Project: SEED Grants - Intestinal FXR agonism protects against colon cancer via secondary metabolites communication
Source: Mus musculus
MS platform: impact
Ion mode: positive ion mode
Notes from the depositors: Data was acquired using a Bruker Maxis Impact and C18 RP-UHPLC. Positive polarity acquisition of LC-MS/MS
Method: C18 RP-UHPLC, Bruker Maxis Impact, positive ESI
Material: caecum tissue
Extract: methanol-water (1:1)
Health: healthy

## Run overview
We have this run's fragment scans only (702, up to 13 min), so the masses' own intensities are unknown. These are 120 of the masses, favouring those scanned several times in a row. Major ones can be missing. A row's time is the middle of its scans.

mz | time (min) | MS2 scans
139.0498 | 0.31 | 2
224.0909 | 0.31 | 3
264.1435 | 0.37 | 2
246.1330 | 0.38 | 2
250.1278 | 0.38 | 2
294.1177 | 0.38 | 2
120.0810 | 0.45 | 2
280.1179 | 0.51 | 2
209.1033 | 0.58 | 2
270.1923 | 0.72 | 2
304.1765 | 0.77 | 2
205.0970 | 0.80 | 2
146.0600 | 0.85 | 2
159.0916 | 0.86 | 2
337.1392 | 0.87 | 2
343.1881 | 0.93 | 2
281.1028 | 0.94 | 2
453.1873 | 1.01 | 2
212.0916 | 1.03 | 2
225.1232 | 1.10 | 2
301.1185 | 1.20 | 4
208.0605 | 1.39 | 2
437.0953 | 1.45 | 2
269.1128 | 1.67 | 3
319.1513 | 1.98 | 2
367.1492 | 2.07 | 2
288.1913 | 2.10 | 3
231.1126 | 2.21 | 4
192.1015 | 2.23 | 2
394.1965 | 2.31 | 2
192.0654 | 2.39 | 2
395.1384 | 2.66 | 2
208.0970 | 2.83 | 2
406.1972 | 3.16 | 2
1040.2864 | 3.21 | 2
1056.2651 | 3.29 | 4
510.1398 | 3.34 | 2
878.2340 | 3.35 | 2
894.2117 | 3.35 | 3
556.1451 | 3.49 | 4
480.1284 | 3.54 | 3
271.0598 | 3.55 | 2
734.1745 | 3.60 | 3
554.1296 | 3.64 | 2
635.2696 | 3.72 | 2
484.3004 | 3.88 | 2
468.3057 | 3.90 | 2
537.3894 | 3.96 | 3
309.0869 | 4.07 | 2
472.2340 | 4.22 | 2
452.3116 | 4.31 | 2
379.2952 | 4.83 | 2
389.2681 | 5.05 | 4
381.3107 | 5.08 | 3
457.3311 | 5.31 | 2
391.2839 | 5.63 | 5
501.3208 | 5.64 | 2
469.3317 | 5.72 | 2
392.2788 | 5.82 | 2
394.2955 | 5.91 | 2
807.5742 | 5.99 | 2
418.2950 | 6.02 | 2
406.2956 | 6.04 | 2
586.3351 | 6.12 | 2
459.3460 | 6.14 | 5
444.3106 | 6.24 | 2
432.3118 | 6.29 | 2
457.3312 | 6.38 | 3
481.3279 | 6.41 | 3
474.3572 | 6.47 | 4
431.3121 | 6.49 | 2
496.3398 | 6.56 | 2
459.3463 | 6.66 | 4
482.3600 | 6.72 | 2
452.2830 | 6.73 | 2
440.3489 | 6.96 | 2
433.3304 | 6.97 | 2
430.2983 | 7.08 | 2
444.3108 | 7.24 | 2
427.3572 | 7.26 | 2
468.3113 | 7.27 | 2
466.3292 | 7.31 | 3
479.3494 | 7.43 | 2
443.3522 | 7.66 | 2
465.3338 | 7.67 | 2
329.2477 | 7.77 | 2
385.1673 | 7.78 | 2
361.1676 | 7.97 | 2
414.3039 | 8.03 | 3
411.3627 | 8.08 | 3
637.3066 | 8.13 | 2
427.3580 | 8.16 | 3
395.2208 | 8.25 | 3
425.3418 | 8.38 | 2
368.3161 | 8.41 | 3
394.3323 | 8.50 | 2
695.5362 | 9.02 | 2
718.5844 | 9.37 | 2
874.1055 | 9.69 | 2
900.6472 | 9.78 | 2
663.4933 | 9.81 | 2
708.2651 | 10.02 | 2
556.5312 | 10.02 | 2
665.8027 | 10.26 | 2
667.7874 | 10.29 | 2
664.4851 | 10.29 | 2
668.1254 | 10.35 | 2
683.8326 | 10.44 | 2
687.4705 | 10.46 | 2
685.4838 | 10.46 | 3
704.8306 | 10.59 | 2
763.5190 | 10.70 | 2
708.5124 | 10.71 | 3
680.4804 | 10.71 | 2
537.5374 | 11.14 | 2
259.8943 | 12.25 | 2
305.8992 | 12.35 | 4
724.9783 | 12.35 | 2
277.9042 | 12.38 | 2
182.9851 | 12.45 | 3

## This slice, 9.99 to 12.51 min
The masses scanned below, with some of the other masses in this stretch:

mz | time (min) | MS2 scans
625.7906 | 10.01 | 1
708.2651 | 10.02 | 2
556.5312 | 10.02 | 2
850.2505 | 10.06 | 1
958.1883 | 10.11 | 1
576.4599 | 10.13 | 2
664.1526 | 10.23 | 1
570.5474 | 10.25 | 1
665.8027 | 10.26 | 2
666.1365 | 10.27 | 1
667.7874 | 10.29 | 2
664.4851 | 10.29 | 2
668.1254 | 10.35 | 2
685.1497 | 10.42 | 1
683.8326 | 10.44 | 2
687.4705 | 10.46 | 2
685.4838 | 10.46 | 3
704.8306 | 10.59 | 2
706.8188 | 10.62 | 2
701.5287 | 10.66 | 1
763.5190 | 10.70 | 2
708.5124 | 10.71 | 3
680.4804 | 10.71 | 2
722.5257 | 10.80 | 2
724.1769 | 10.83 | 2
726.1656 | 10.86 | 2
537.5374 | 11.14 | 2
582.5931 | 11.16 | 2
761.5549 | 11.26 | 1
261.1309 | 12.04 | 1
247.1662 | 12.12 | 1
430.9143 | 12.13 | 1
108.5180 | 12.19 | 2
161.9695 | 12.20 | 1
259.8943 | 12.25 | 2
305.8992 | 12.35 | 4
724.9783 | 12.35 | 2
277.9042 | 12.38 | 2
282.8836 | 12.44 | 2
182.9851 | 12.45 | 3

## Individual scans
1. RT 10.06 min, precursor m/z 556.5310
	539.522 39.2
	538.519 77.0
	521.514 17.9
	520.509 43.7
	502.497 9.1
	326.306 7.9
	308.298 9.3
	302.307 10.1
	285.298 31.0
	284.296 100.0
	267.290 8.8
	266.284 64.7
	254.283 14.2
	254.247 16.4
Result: Likely the lipid Cer 34:0;O3 (C34H69NO4, [M+H]+).
Fragment ions: 254.247 C16H32NO+; 254.283 C17H36N+; 266.284 C18H36N+; 284.296 C18H38NO+; 326.306 C20H40NO2+; 502.497 C34H64NO+ (3 H2O lost); 520.509 C34H66NO2+ (2 H2O lost); 538.519 C34H68NO3+ (H2O lost)

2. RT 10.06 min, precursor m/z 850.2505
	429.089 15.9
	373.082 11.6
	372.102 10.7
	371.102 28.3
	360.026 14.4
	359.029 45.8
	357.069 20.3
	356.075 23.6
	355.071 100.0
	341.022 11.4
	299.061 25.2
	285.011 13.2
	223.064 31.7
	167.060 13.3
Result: Reads as siloxane background ion.

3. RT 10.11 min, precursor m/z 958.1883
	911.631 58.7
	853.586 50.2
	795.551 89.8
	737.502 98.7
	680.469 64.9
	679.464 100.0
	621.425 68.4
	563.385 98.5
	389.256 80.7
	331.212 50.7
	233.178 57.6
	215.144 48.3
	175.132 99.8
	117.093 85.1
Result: Formula: undetermined. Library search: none.

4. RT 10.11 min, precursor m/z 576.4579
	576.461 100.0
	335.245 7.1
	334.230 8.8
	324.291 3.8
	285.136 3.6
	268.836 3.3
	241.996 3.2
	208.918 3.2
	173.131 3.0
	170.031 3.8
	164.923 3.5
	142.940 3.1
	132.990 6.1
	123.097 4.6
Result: The ion is C33H63NNaO5+. This scan alone may not settle the call.

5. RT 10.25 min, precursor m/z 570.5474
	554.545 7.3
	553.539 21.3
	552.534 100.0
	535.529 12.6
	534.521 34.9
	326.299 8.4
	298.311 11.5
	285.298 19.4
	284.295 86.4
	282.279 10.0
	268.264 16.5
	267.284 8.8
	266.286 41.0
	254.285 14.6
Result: Tentatively the lipid Cer 35:0;O3 (C35H71NO4, [M+H]+). This scan alone may not settle the call.
Fragment ions: 254.285 C17H36N+; 268.264 C17H34NO+; 282.279 C18H36NO+; 284.295 C18H38NO+; 298.311 C19H40NO+; 552.534 C35H70NO3+ (H2O lost)

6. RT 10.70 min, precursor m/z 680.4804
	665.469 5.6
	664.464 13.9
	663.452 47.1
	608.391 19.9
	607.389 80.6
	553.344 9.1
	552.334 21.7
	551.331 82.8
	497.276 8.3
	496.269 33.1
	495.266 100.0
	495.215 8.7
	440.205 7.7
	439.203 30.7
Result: Likely Tris(2,4-di-tert-butylphenyl)phosphate, CC(C)(C)c1ccc(OP(=O)(Oc2ccc(C(C)(C)C)cc2C(C)(C)C)Oc2ccc(C(C)(C)C)cc2C(C)(C)C)c(C(C)(C)C)c1 (C42H63O4P, [M+NH4]+). Class: Organic phosphoric acids and derivatives.
Fragment ions: 439.203 C26H32O4P+; 495.266 C30H40O4P+; 551.331 C34H48O4P+; 553.344 C34H50O4P+; 607.389 C38H56O4P+ (C4H11N lost); 663.452 C42H64O4P+ (NH3 lost); 664.464 C42H65O4P+•
Candidates for C42H63O4P [M+NH4]+, with the chance of each: Tris(2,4-di-tert-butylphenyl)phosphate, CC(C)(C)c1ccc(OP(=O)(Oc2ccc(C(C)(C)C)cc2C(C)(C)C)Oc2ccc(C(C)(C)C)cc2C(C)(C)C)c(C(C)(C)C)c1 0.80; none of these 0.20

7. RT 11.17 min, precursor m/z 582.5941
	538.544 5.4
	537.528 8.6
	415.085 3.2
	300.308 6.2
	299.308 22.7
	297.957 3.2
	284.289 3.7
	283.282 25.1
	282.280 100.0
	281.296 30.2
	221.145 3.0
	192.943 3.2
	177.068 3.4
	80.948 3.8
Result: Tentatively N-[2-(hexadecanoylamino)ethyl]octadecanamide, CCCCCCCCCCCCCCCCCC(=O)NCCNC(=O)CCCCCCCCCCCCCCC or a related isomer (C36H72N2O2, [M+NH4]+).
Fragment ions: 281.296 C18H37N2+; 282.280 C18H36NO+

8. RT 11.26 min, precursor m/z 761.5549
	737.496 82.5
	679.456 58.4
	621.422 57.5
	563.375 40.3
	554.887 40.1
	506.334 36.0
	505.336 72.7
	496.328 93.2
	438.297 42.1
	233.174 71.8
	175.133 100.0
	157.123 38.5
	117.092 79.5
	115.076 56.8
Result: By mass alone: 157.123 C9H17O2+, 117.092 C6H13O2+, 115.076 C6H11O2+. Formula: undetermined. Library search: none.

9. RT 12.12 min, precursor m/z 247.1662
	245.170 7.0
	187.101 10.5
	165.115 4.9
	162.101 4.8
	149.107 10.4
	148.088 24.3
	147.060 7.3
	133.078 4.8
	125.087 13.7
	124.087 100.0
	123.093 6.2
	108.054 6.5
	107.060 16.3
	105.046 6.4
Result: The ion is C12H19N6+.
Fragment ions: 107.060 C6H7N2+; 124.087 C6H10N3+; 148.088 C8H10N3+ (C4H9N3 lost); 149.107 C9H13N2+ (C3H6N4 lost)

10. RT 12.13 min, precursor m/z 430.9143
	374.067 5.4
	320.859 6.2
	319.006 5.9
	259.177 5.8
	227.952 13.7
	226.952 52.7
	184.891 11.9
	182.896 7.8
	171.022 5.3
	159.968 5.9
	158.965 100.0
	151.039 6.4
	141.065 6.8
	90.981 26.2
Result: Reads as salt cluster ion. This scan alone may not settle the call.

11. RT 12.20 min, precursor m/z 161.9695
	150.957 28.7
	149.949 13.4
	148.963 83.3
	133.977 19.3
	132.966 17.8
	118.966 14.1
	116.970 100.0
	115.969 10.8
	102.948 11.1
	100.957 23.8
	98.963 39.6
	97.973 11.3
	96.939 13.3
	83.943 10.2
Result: Reads as inorganic or metal-containing ion.

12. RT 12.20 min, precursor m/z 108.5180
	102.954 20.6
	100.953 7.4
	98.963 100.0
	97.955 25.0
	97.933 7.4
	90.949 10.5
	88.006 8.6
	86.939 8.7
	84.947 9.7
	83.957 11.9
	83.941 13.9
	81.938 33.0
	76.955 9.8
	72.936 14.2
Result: Reads as inorganic or metal-containing ion.

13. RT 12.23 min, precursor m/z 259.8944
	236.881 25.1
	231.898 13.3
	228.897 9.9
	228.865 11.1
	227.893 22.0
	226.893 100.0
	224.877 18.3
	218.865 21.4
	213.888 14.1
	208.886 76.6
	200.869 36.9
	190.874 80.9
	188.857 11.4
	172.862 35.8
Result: Reads as inorganic or metal-containing ion.

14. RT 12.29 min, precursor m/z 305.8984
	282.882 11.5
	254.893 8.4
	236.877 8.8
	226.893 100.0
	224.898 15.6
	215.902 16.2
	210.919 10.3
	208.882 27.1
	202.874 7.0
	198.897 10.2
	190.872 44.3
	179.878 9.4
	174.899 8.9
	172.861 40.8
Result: Reads as inorganic or metal-containing ion.

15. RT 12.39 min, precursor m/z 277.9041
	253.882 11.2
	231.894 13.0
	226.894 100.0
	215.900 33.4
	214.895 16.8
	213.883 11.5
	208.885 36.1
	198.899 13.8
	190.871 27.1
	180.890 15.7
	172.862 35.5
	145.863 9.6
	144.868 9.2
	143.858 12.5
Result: Reads as inorganic or metal-containing ion.

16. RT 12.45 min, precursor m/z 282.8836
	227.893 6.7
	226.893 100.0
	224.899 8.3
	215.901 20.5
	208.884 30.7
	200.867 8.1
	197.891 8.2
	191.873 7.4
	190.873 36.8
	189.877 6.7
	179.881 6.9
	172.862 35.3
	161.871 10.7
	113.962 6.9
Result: Reads as inorganic or metal-containing ion.

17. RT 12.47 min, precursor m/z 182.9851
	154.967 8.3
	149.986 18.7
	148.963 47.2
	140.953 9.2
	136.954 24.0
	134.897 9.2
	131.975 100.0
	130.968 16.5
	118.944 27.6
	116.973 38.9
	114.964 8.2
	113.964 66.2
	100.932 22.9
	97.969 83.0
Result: Reads as inorganic or metal-containing ion.

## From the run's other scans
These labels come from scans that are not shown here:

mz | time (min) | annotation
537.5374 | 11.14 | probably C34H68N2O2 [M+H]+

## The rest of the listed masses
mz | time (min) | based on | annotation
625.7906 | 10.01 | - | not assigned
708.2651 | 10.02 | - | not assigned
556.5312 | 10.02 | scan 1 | likely Cer 34:0;O3, C34H69NO4 [M+H]+
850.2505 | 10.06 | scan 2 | probably a siloxane background ion
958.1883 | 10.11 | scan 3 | not assigned
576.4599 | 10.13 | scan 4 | probably C33H63NNaO5+
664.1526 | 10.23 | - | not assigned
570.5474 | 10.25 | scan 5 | tentatively Cer 35:0;O3, C35H71NO4 [M+H]+
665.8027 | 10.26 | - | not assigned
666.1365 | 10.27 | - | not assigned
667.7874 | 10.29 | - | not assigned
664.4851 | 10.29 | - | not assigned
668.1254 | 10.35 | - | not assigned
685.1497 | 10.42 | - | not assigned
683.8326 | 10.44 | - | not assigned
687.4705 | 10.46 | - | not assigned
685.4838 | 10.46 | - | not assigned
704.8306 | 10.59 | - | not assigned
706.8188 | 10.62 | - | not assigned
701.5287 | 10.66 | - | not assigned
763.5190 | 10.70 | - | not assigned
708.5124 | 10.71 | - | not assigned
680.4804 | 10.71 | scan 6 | likely Tris(2,4-di-tert-butylphenyl)phosphate, C42H63O4P [M+NH4]+, usually a lab contaminant
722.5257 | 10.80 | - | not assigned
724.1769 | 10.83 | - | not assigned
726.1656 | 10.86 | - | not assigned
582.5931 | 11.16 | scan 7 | tentatively N-[2-(hexadecanoylamino)ethyl]octadecanamide or an isomer, C36H72N2O2 [M+NH4]+, usually a lab contaminant
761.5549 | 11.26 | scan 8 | not assigned
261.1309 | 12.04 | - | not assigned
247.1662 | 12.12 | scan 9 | C12H19N6+
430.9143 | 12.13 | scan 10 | probably a salt cluster ion
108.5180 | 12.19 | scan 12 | probably an inorganic or metal-containing ion
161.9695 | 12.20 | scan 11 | probably an inorganic or metal-containing ion
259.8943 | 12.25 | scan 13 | probably an inorganic or metal-containing ion
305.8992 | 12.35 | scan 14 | probably an inorganic or metal-containing ion
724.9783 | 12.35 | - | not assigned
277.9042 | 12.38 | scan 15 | probably an inorganic or metal-containing ion
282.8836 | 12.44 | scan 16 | probably an inorganic or metal-containing ion
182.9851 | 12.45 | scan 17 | probably an inorganic or metal-containing ion